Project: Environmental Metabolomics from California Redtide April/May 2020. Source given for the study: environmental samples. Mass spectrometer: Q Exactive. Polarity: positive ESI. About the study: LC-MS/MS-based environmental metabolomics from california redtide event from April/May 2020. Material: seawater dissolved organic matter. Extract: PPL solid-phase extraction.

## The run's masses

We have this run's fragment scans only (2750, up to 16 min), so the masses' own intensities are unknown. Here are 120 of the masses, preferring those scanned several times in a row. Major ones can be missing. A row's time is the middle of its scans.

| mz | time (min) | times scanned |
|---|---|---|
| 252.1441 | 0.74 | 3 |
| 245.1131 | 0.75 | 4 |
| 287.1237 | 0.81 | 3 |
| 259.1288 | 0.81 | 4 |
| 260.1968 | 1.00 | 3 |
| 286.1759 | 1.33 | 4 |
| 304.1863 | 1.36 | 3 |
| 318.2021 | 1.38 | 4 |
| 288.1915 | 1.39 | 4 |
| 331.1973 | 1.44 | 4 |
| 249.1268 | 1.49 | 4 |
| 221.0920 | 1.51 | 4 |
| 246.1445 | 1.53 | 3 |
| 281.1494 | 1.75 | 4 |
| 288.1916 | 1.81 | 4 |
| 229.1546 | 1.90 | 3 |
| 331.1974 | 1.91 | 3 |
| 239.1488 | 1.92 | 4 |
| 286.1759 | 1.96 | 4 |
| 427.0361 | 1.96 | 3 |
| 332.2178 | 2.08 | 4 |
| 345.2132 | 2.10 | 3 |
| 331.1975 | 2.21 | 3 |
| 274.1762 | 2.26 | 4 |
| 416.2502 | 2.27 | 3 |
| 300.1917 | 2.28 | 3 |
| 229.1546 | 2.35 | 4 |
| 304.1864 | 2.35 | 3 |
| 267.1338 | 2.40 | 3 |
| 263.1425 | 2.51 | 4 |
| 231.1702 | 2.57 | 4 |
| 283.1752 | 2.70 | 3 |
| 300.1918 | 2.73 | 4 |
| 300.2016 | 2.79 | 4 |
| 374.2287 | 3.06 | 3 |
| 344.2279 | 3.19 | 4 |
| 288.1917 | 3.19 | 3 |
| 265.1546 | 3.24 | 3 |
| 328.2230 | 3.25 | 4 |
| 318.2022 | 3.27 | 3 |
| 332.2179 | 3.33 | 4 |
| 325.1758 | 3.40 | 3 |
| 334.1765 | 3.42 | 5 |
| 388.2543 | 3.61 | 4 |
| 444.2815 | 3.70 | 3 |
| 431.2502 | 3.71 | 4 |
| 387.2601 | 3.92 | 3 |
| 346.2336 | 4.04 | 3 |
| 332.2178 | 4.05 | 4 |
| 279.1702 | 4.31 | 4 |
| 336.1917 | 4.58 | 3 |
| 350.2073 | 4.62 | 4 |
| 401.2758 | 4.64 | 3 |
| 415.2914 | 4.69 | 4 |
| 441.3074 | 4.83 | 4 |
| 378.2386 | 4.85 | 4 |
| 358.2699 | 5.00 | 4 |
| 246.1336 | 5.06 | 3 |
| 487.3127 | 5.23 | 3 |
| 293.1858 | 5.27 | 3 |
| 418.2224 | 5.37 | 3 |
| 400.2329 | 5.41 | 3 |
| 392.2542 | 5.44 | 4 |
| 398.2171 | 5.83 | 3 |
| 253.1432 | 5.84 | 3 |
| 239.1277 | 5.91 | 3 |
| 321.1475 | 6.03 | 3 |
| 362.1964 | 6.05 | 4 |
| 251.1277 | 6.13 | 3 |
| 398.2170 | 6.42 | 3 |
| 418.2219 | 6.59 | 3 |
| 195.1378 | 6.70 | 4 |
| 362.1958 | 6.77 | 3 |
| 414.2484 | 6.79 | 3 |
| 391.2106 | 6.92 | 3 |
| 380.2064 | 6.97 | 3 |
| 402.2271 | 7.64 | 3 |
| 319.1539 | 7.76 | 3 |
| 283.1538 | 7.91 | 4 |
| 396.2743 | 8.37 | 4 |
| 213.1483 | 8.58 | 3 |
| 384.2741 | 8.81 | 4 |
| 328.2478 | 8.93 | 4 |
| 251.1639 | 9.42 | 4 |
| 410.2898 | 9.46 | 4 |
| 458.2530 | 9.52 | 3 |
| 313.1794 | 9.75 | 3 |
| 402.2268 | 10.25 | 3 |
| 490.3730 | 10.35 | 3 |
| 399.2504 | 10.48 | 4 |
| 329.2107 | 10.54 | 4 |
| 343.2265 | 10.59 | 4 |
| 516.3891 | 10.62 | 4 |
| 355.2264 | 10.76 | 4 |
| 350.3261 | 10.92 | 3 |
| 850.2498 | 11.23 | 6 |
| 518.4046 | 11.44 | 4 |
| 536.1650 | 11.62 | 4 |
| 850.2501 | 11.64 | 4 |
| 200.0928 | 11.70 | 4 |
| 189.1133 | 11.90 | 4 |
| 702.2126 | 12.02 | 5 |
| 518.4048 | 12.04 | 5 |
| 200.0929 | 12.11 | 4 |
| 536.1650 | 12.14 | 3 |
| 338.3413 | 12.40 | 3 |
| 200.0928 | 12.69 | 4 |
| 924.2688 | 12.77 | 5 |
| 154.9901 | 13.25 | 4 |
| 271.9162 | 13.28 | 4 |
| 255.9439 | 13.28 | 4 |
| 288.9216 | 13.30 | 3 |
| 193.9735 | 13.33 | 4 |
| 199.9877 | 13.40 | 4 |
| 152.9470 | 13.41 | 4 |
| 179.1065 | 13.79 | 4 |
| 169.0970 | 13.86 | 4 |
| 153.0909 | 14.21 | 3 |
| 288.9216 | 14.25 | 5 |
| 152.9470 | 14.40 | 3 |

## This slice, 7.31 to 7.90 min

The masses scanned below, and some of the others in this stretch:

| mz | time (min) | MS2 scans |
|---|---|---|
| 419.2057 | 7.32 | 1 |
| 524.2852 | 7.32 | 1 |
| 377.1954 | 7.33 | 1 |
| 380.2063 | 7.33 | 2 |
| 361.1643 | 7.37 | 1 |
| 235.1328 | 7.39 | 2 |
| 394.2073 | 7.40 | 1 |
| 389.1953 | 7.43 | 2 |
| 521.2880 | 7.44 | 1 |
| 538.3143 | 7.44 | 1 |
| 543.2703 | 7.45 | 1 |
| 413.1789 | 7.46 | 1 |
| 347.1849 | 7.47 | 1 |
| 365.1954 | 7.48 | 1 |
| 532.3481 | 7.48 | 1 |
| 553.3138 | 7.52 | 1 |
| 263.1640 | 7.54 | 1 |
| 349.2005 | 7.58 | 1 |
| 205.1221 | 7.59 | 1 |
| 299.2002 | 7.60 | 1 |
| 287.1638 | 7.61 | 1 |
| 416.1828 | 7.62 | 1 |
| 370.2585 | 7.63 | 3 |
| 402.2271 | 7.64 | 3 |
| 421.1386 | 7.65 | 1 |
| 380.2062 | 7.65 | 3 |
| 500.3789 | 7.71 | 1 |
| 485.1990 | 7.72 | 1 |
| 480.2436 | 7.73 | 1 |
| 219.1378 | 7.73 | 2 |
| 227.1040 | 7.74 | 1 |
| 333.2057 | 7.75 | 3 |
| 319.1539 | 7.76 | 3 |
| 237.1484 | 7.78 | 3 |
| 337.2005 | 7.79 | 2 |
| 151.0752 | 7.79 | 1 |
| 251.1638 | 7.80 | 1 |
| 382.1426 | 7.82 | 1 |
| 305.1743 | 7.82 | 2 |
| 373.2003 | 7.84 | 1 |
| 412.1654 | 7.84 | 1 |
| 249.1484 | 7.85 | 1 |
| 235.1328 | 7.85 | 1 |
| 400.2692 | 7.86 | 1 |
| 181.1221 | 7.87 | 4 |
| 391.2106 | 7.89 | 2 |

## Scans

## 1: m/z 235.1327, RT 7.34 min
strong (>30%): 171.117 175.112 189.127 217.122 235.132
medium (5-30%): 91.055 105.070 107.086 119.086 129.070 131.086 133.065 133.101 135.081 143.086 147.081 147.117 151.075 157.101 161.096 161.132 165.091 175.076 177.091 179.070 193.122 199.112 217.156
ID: Composition C14H19O3+; not identified further. Confidence 1.00.
Peak assignments:
91.055 C7H7+
105.070 C8H9+
107.086 C8H11+
119.086 C9H11+
129.070 C10H9+
131.086 C10H11+
133.065 C9H9O+
135.081 C9H11O+
143.086 C11H11+ loss of C3H8O3
147.081 C10H11O+ loss of C4H8O2
147.117 C11H15+ loss of C3H4O3
151.075 C9H11O2+ loss of C5H8O
157.101 C12H13+ loss of C2H6O3
161.096 C11H13O+ loss of C3H6O2
161.132 C12H17+ loss of C2H2O3
165.091 C10H13O2+ loss of C4H6O
171.117 C13H15+ loss of CH2O2 + H2O
175.076 C11H11O2+ loss of C3H8O
175.112 C12H15O+ loss of C2H4O2
177.091 C11H13O2+ loss of C3H6O
179.070 C10H11O3+ loss of C4H8
189.127 C13H17O+ loss of CH2O2
193.122 C12H17O2+ loss of C2H2O
199.112 C14H15O+ loss of 2 H2O
217.122 C14H17O2+ loss of H2O
235.132 C14H19O3+ (precursor)

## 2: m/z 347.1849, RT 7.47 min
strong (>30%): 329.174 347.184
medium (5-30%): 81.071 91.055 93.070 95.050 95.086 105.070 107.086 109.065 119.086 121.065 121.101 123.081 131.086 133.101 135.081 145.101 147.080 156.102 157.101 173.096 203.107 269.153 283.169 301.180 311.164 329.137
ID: Composition C20H27O5+; not identified further. Confidence 0.99.
Peak assignments:
81.071 C6H9+
91.055 C7H7+
93.070 C7H9+
95.050 C6H7O+
95.086 C7H11+
105.070 C8H9+
107.086 C8H11+
109.065 C7H9O+
119.086 C9H11+
121.065 C8H9O+
123.081 C8H11O+
131.086 C10H11+
135.081 C9H11O+
145.101 C11H13+
147.080 C10H11O+
157.101 C12H13+
173.096 C12H13O+
203.107 C13H15O2+
269.153 C18H21O2+ loss of C2H6O3
283.169 C19H23O2+ loss of CH2O2 + H2O
301.180 C19H25O3+ loss of CH2O2
311.164 C20H23O3+ loss of 2 H2O
329.174 C20H25O4+ loss of H2O
347.184 C20H27O5+ (precursor)

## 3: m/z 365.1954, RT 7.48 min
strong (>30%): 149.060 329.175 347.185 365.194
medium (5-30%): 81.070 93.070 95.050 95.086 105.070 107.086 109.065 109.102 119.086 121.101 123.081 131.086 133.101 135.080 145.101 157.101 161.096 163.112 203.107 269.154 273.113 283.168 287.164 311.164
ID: C20H29O6+; most likely C20H28O6 as [M+H]+. No structure assigned. Confidence 0.84.
Peak assignments:
81.070 C6H9+
93.070 C7H9+
95.050 C6H7O+
95.086 C7H11+
105.070 C8H9+
107.086 C8H11+
109.065 C7H9O+
109.102 C8H13+
119.086 C9H11+
123.081 C8H11O+
131.086 C10H11+
135.080 C9H11O+
145.101 C11H13+
149.060 C9H9O2+
157.101 C12H13+
161.096 C11H13O+
163.112 C11H15O+
203.107 C13H15O2+
269.154 C18H21O2+
287.164 C18H23O3+ loss of C2H6O3
311.164 C20H23O3+ loss of 3 H2O
329.175 C20H25O4+ loss of 2 H2O
347.185 C20H27O5+ loss of H2O
365.194 C20H29O6+ (precursor)

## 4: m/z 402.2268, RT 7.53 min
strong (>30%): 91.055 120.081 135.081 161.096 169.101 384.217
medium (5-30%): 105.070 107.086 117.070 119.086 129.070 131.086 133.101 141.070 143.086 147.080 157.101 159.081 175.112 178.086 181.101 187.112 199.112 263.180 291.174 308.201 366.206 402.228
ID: Composition C23H32NO5+; not identified further. Confidence 0.97.
Peak assignments:
91.055 C7H7+
105.070 C8H9+
107.086 C8H11+
117.070 C9H9+
119.086 C9H11+
120.081 C8H10N+
129.070 C10H9+
131.086 C10H11+
135.081 C9H11O+
141.070 C11H9+
143.086 C11H11+
147.080 C10H11O+
157.101 C12H13+
159.081 C11H11O+
161.096 C11H13O+
169.101 C13H13+
175.112 C12H15O+
178.086 C10H12NO2+
181.101 C14H13+
187.112 C13H15O+
199.112 C14H15O+
263.180 C20H23+
291.174 C21H23O+
308.201 C21H26NO+ loss of C2H6O4
366.206 C23H28NO3+ loss of 2 H2O
384.217 C23H30NO4+ loss of H2O
402.228 C23H32NO5+ (precursor)

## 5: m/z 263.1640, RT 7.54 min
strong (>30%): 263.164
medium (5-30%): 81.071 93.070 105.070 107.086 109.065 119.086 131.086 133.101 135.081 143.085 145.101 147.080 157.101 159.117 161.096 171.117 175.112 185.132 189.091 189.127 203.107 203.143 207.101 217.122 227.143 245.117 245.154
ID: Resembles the [M+H]+ spectrum of Damsin (C=C1C(=O)OC2C1CCC(C)C1CCC(=O)C12C, m/z 249.1485); the precursor differs by +CH2. (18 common, 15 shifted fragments) That gives C16H22O3 ([M+H]+). Treat the relationship as a lead only.
Peak assignments:
81.071 C6H9+
93.070 C7H9+
105.070 C8H9+
107.086 C8H11+
109.065 C7H9O+
119.086 C9H11+
131.086 C10H11+
135.081 C9H11O+
143.085 C11H11+
145.101 C11H13+
147.080 C10H11O+
157.101 C12H13+
159.117 C12H15+
161.096 C11H13O+
171.117 C13H15+ loss of C3H8O3
175.112 C12H15O+ loss of C4H8O2
185.132 C14H17+ loss of C2H6O3
189.091 C12H13O2+ loss of C4H10O
189.127 C13H17O+ loss of C3H6O2
203.107 C13H15O2+ loss of C3H8O
203.143 C14H19O+ loss of C2H4O2
227.143 C16H19O+ loss of 2 H2O
245.154 C16H21O2+ loss of H2O
263.164 C16H23O3+ (precursor)

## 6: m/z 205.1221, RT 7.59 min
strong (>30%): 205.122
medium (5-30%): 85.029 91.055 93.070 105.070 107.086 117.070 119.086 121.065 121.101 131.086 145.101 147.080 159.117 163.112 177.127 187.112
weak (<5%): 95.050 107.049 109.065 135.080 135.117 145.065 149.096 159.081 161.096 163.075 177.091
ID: Composition C13H17O2+; not identified further. Confidence 1.00.
Peak assignments:
85.029 C4H5O2+
91.055 C7H7+
93.070 C7H9+
95.050 C6H7O+
105.070 C8H9+
107.049 C7H7O+ loss of C6H10O
107.086 C8H11+ loss of C5H6O2
109.065 C7H9O+ loss of C6H8O
117.070 C9H9+ loss of C4H8O2
119.086 C9H11+ loss of C4H6O2
121.065 C8H9O+ loss of C5H8O
131.086 C10H11+ loss of C3H6O2
135.080 C9H11O+ loss of C4H6O
135.117 C10H15+ loss of C3H2O2
145.065 C10H9O+ loss of C3H8O
145.101 C11H13+ loss of C2H4O2
147.080 C10H11O+ loss of C3H6O
149.096 C10H13O+ loss of C3H4O
159.081 C11H11O+ loss of C2H6O
159.117 C12H15+ loss of CH2O2
161.096 C11H13O+ loss of C2H4O
163.075 C10H11O2+ loss of C3H6
163.112 C11H15O+ loss of C2H2O
177.091 C11H13O2+ loss of C2H4
177.127 C12H17O+ loss of CO
187.112 C13H15O+ loss of H2O
205.122 C13H17O2+ (precursor)

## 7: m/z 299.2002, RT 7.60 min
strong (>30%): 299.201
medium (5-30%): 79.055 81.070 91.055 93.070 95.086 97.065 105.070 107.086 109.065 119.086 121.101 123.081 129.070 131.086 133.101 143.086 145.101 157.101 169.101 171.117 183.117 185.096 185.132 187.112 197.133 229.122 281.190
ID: Composition C20H27O2+; not identified further. Confidence 1.00.
Peak assignments:
79.055 C6H7+
81.070 C6H9+
91.055 C7H7+
93.070 C7H9+
95.086 C7H11+
97.065 C6H9O+
105.070 C8H9+
107.086 C8H11+
109.065 C7H9O+
119.086 C9H11+
123.081 C8H11O+
129.070 C10H9+
131.086 C10H11+
143.086 C11H11+
145.101 C11H13+
157.101 C12H13+
169.101 C13H13+
171.117 C13H15+
183.117 C14H15+
185.096 C13H13O+
185.132 C14H17+
187.112 C13H15O+
197.133 C15H17+
229.122 C15H17O2+ loss of C5H10
281.190 C20H25O+ loss of H2O
299.201 C20H27O2+ (precursor)

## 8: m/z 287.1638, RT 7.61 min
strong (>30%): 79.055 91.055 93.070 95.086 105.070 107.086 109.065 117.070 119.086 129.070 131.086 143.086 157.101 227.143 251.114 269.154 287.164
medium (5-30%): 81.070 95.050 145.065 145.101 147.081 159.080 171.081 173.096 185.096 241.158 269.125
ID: Composition C18H23O3+; not identified further. Confidence 1.00.
Peak assignments:
79.055 C6H7+
81.070 C6H9+
91.055 C7H7+
93.070 C7H9+
95.050 C6H7O+
95.086 C7H11+
105.070 C8H9+
107.086 C8H11+
109.065 C7H9O+
117.070 C9H9+
119.086 C9H11+
129.070 C10H9+
131.086 C10H11+
143.086 C11H11+
145.065 C10H9O+
145.101 C11H13+
147.081 C10H11O+
157.101 C12H13+
159.080 C11H11O+
171.081 C12H11O+
173.096 C12H13O+
185.096 C13H13O+
227.143 C16H19O+ loss of C2H4O2
241.158 C17H21O+ loss of CH2O2
269.154 C18H21O2+ loss of H2O
287.164 C18H23O3+ (precursor)

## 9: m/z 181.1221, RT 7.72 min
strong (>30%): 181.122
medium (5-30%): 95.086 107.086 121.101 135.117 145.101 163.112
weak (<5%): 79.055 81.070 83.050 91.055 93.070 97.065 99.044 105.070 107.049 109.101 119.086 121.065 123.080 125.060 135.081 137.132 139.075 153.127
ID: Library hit: Dihydroactinidiolide; C11H16O2; [M+H]+; C12=CC(=O)OC1(C)CCCC2(C)C. (Organoheterocyclic compounds > Benzofurans).
Peak assignments:
79.055 C6H7+
81.070 C6H9+
91.055 C7H7+ loss of C4H10O2
93.070 C7H9+ loss of C4H8O2
95.086 C7H11+ loss of C4H6O2
97.065 C6H9O+ loss of C5H8O
105.070 C8H9+ loss of C3H8O2
107.049 C7H7O+ loss of C4H10O
107.086 C8H11+ loss of C3H6O2
109.101 C8H13+ loss of C3H4O2
119.086 C9H11+ loss of C2H6O2
121.065 C8H9O+ loss of C3H8O
123.080 C8H11O+ loss of C3H6O
125.060 C7H9O2+ loss of C4H8
135.117 C10H15+ loss of CH2O2
137.132 C10H17+ loss of CO2
139.075 C8H11O2+ loss of C3H6
145.101 C11H13+ loss of 2 H2O
153.127 C10H17O+ loss of CO
163.112 C11H15O+ loss of H2O
181.122 C11H17O2+ (precursor)

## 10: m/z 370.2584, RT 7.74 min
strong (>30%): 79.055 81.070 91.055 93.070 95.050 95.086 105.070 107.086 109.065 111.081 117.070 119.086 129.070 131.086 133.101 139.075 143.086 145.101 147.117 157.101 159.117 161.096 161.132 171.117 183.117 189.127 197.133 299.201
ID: Composition C20H36NO5+; not identified further. Confidence 1.00.
Peak assignments:
79.055 C6H7+
81.070 C6H9+
91.055 C7H7+
93.070 C7H9+
95.050 C6H7O+
95.086 C7H11+
105.070 C8H9+
107.086 C8H11+
109.065 C7H9O+
111.081 C7H11O+
117.070 C9H9+
119.086 C9H11+
129.070 C10H9+
131.086 C10H11+
139.075 C8H11O2+
143.086 C11H11+
145.101 C11H13+
147.117 C11H15+
157.101 C12H13+
159.117 C12H15+
161.096 C11H13O+
161.132 C12H17+
171.117 C13H15+
183.117 C14H15+
189.127 C13H17O+
197.133 C15H17+
299.201 C20H27O2+

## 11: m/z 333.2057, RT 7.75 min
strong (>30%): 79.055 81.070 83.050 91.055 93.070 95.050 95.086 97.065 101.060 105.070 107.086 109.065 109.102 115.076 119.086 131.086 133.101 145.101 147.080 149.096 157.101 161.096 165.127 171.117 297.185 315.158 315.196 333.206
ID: Level 3: related to the [M+H]+ ion of 4-Androsten-11beta-ol-3,17-dione, CC12CC(O)C3C(CCC4=CC(=O)CCC43C)C1CCC2=O, with +CH2O (+30.0106 Da). (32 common, 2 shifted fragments) That gives C20H28O4 ([M+H]+). The scaffold is a hypothesis.
Peak assignments:
79.055 C6H7+
81.070 C6H9+
83.050 C5H7O+
91.055 C7H7+
93.070 C7H9+
95.050 C6H7O+
95.086 C7H11+
97.065 C6H9O+
105.070 C8H9+
107.086 C8H11+
109.065 C7H9O+
109.102 C8H13+
119.086 C9H11+
131.086 C10H11+
145.101 C11H13+
147.080 C10H11O+
149.096 C10H13O+
157.101 C12H13+
161.096 C11H13O+
165.127 C11H17O+
171.117 C13H15+
333.206 C20H29O4+ (precursor)

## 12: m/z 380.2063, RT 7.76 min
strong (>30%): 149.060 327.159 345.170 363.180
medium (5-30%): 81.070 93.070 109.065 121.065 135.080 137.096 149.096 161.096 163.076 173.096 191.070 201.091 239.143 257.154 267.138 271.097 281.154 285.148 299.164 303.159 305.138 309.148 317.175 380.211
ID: C20H30NO6+; most likely C20H26O6 as [M+NH4]+. No structure assigned. Confidence 0.99.
Peak assignments:
81.070 C6H9+
93.070 C7H9+
109.065 C7H9O+
121.065 C8H9O+
135.080 C9H11O+
137.096 C9H13O+
149.060 C9H9O2+
149.096 C10H13O+
161.096 C11H13O+
163.076 C10H11O2+
173.096 C12H13O+
191.070 C11H11O3+
201.091 C13H13O2+
239.143 C17H19O+
257.154 C17H21O2+
267.138 C18H19O2+
281.154 C19H21O2+
285.148 C18H21O3+
299.164 C19H23O3+
303.159 C18H23O4+ loss of C2H7NO2
305.138 C17H21O5+ loss of C3H9NO
309.148 C20H21O3+
317.175 C19H25O4+ loss of CH5NO2
327.159 C20H23O4+ loss of 2 H2O + NH3
345.170 C20H25O5+ loss of H2O + NH3
363.180 C20H27O6+ loss of NH3
380.211 C20H30NO6+ (precursor)

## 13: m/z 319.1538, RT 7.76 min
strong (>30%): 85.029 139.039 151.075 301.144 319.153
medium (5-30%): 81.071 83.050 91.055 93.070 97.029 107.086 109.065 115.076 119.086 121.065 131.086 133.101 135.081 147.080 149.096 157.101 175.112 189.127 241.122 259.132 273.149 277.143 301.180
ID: Composition C18H23O5+; not identified further. Confidence 0.99.
Peak assignments:
81.071 C6H9+
83.050 C5H7O+
85.029 C4H5O2+
91.055 C7H7+
93.070 C7H9+
97.029 C5H5O2+
107.086 C8H11+
109.065 C7H9O+
115.076 C6H11O2+
119.086 C9H11+
121.065 C8H9O+
131.086 C10H11+
135.081 C9H11O+
139.039 C7H7O3+
147.080 C10H11O+
149.096 C10H13O+
151.075 C9H11O2+
157.101 C12H13+
175.112 C12H15O+
189.127 C13H17O+
241.122 C16H17O2+ loss of C2H6O3
259.132 C16H19O3+ loss of C2H4O2
273.149 C17H21O3+ loss of CH2O2
277.143 C16H21O4+ loss of C2H2O
301.144 C18H21O4+ loss of H2O
319.153 C18H23O5+ (precursor)

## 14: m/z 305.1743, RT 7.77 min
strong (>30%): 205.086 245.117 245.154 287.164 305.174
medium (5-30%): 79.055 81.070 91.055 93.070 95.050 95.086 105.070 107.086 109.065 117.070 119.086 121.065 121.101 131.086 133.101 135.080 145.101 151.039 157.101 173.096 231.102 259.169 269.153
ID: Composition C18H25O4+; not identified further. Confidence 0.99.
Peak assignments:
79.055 C6H7+
81.070 C6H9+
91.055 C7H7+
93.070 C7H9+
95.050 C6H7O+
95.086 C7H11+
105.070 C8H9+
107.086 C8H11+
109.065 C7H9O+
117.070 C9H9+
119.086 C9H11+
121.065 C8H9O+
131.086 C10H11+
135.080 C9H11O+
145.101 C11H13+
151.039 C8H7O3+
157.101 C12H13+
173.096 C12H13O+
205.086 C12H13O3+
231.102 C14H15O3+ loss of C4H10O
245.117 C15H17O3+ loss of C3H8O
245.154 C16H21O2+ loss of C2H4O2
259.169 C17H23O2+ loss of CH2O2
269.153 C18H21O2+ loss of 2 H2O
287.164 C18H23O3+ loss of H2O
305.174 C18H25O4+ (precursor)

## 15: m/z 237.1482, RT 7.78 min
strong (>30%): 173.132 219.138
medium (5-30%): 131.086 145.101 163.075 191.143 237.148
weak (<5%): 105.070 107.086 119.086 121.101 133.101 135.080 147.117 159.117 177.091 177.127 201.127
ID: C14H21O3+; most likely C14H20O3 as [M+H]+. No structure assigned. Confidence 0.97.
Peak assignments:
131.086 C10H11+
145.101 C11H13+ loss of C3H8O3
163.075 C10H11O2+ loss of C4H10O
173.132 C13H17+ loss of CH2O2 + H2O
191.143 C13H19O+ loss of CH2O2
219.138 C14H19O2+ loss of H2O
237.148 C14H21O3+ (precursor)

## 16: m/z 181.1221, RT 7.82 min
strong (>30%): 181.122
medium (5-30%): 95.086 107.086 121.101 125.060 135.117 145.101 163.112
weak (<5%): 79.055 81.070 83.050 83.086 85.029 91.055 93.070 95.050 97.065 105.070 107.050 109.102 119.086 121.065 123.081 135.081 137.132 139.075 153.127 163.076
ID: Dihydroactinidiolide, C11H16O2, [M+H]+, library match (level 2). SMILES CC1(C)CCCC2(C)OC(=O)C=C12.
Peak assignments:
79.055 C6H7+
81.070 C6H9+
83.086 C6H11+ loss of C5H6O2
91.055 C7H7+ loss of C4H10O2
93.070 C7H9+ loss of C4H8O2
95.086 C7H11+ loss of C4H6O2
97.065 C6H9O+ loss of C5H8O
105.070 C8H9+ loss of C3H8O2
107.050 C7H7O+ loss of C4H10O
107.086 C8H11+ loss of C3H6O2
109.102 C8H13+ loss of C3H4O2
119.086 C9H11+ loss of C2H6O2
121.065 C8H9O+ loss of C3H8O
123.081 C8H11O+ loss of C3H6O
125.060 C7H9O2+ loss of C4H8
135.117 C10H15+ loss of CH2O2
137.132 C10H17+ loss of CO2
139.075 C8H11O2+ loss of C3H6
145.101 C11H13+ loss of 2 H2O
153.127 C10H17O+ loss of CO
163.112 C11H15O+ loss of H2O
181.122 C11H17O2+ (precursor)

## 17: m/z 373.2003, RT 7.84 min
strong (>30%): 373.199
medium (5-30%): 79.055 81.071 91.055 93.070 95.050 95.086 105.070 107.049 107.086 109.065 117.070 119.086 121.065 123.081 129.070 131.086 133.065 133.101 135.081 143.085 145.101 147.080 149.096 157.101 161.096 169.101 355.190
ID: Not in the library, but it fragments like Bufarenogin (CC12CCC(O)CC1CCC1C2C(=O)C(O)C2(C)C(c3ccc(=O)oc3)CCC12O) offset by -44.0262 = -C2H4O. (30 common, 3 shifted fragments) Ion C22H29O5+, neutral C22H28O5. The formula is firmer than the structure.
Peak assignments:
79.055 C6H7+
81.071 C6H9+
91.055 C7H7+
93.070 C7H9+
95.050 C6H7O+
95.086 C7H11+
105.070 C8H9+
107.049 C7H7O+
107.086 C8H11+
109.065 C7H9O+
117.070 C9H9+
119.086 C9H11+
121.065 C8H9O+
129.070 C10H9+
131.086 C10H11+
133.065 C9H9O+
143.085 C11H11+
145.101 C11H13+
147.080 C10H11O+
149.096 C10H13O+
157.101 C12H13+
161.096 C11H13O+
355.190 C22H27O4+ loss of H2O
373.199 C22H29O5+ (precursor)

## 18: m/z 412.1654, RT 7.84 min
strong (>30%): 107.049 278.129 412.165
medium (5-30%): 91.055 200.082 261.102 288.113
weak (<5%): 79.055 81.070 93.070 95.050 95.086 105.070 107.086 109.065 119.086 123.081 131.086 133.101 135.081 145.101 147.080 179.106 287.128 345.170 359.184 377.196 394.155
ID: C25H21N3O3, [M+H]+: Coelenteramide or an isomer (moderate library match). O=C(Cc1ccc(O)cc1)Nc1ncc(-c2ccc(O)cc2)nc1Cc1ccccc1. Class: Benzenoids > Benzene and substituted derivatives.
Peak assignments:
91.055 C7H7+
107.049 C7H7O+
200.082 C11H10N3O+
261.102 C17H13N2O+
278.129 C17H16N3O+
288.113 C18H14N3O+
394.155 C25H20N3O2+ loss of H2O
412.165 C25H22N3O3+ (precursor)

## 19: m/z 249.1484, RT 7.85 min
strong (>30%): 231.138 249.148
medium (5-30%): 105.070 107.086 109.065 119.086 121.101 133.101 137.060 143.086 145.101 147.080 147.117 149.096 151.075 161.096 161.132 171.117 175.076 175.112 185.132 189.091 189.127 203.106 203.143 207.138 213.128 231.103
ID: C15H21O3+; most likely C15H20O3 as [M+H]+. No structure assigned. Confidence 0.81. Likely class: Prenol lipids.
Peak assignments:
105.070 C8H9+
107.086 C8H11+
109.065 C7H9O+
119.086 C9H11+
137.060 C8H9O2+
143.086 C11H11+
145.101 C11H13+
147.080 C10H11O+
147.117 C11H15+
149.096 C10H13O+
151.075 C9H11O2+ loss of C6H10O
161.096 C11H13O+ loss of C4H8O2
161.132 C12H17+ loss of C3H4O3
171.117 C13H15+ loss of C2H6O3
175.076 C11H11O2+ loss of C4H10O
175.112 C12H15O+ loss of C3H6O2
185.132 C14H17+ loss of CH2O2 + H2O
189.091 C12H13O2+ loss of C3H8O
189.127 C13H17O+ loss of C2H4O2
203.106 C13H15O2+ loss of C2H6O
203.143 C14H19O+ loss of CH2O2
207.138 C13H19O2+ loss of C2H2O
213.128 C15H17O+ loss of 2 H2O
231.138 C15H19O2+ loss of H2O
249.148 C15H21O3+ (precursor)

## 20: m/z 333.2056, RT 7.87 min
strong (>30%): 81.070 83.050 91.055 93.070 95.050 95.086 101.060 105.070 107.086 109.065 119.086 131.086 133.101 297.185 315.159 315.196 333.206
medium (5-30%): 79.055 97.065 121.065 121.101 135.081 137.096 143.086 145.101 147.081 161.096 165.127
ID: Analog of 4-Androsten-11beta-ol-3,17-dione (CC12CC(O)C3C(CCC4=CC(=O)CCC43C)C1CCC2=O); mass difference +30.0106, +CH2O. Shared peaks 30, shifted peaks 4. That gives C20H28O4 ([M+H]+). Treat the relationship as a lead only.
Peak assignments:
79.055 C6H7+
81.070 C6H9+
83.050 C5H7O+
91.055 C7H7+
93.070 C7H9+
95.050 C6H7O+
95.086 C7H11+
97.065 C6H9O+
105.070 C8H9+
107.086 C8H11+
109.065 C7H9O+
119.086 C9H11+
121.065 C8H9O+
131.086 C10H11+
135.081 C9H11O+
137.096 C9H13O+
143.086 C11H11+
145.101 C11H13+
147.081 C10H11O+
161.096 C11H13O+
165.127 C11H17O+
333.206 C20H29O4+ (precursor)

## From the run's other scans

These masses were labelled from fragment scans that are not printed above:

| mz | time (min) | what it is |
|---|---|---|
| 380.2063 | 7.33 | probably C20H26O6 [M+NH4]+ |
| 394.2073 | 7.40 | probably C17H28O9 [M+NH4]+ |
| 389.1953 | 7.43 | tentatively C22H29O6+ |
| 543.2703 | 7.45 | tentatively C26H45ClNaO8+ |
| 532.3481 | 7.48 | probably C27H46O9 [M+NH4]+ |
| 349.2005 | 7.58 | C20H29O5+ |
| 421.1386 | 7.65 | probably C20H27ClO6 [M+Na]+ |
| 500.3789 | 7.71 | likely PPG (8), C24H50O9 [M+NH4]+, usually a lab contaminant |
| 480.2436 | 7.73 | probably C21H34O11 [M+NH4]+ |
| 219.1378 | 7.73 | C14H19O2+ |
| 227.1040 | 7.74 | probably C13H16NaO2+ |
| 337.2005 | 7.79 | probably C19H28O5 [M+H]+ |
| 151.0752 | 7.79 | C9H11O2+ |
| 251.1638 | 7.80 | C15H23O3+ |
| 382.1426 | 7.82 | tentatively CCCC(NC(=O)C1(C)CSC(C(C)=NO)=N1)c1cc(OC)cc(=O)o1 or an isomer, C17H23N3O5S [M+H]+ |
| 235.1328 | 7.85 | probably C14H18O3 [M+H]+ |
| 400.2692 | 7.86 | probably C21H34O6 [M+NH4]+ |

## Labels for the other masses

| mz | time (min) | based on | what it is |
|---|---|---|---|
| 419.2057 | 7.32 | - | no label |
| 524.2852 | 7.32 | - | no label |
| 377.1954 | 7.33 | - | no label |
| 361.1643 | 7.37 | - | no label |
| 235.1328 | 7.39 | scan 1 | C14H19O3+ |
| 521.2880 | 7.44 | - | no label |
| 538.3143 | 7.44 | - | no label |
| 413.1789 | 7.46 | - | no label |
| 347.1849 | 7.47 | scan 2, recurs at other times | C20H27O5+ (perhaps background, or a peak's tail) |
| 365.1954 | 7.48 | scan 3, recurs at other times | probably C20H28O6 [M+H]+ (perhaps background, or a peak's tail) |
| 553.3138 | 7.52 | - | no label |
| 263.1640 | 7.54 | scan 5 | probably C16H22O3 [M+H]+ |
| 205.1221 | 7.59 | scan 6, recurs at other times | C13H17O2+ (perhaps background, or a peak's tail) |
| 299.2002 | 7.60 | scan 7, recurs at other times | C20H27O2+ (perhaps background, or a peak's tail) |
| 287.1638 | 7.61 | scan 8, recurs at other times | C18H23O3+ (perhaps background, or a peak's tail) |
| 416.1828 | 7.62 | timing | probably [M+NH4]+ of the molecule that gives 421.1386 (C20H27ClO6) |
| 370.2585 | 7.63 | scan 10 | C20H36NO5+ |
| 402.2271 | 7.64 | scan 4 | C23H32NO5+ |
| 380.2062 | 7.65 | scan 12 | probably C20H26O6 [M+NH4]+ |
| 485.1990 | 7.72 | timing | probably [M+Na]+ of the molecule that gives 480.2436 (C21H34O11) |
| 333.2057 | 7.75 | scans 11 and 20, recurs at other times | probably C20H28O4 [M+H]+ (perhaps background, or a peak's tail) |
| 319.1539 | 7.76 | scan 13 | C18H23O5+ |
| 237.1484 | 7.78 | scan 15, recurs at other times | probably C14H20O3 [M+H]+ (perhaps background, or a peak's tail) |
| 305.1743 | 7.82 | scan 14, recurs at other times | C18H25O4+ (perhaps background, or a peak's tail) |
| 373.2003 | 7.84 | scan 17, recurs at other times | C22H29O5+ (perhaps background, or a peak's tail) |
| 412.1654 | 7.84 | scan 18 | tentatively Coelenteramide or an isomer, C25H21N3O3 [M+H]+ |
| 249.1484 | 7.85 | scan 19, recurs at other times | probably C15H20O3 [M+H]+ (perhaps background, or a peak's tail) |
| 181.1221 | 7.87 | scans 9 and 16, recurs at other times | putatively Dihydroactinidiolide, C11H16O2 [M+H]+ (perhaps background, or a peak's tail) |
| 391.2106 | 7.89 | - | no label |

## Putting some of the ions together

- At 7.65 min, 2 masses probably come from one molecule, C20H27ClO6: 421.1386 [M+Na]+ and 416.1828 [M+NH4]+.
- At 7.73 min, 2 masses probably come from one molecule, C21H34O11: 480.2436 [M+NH4]+ and 485.1990 [M+Na]+.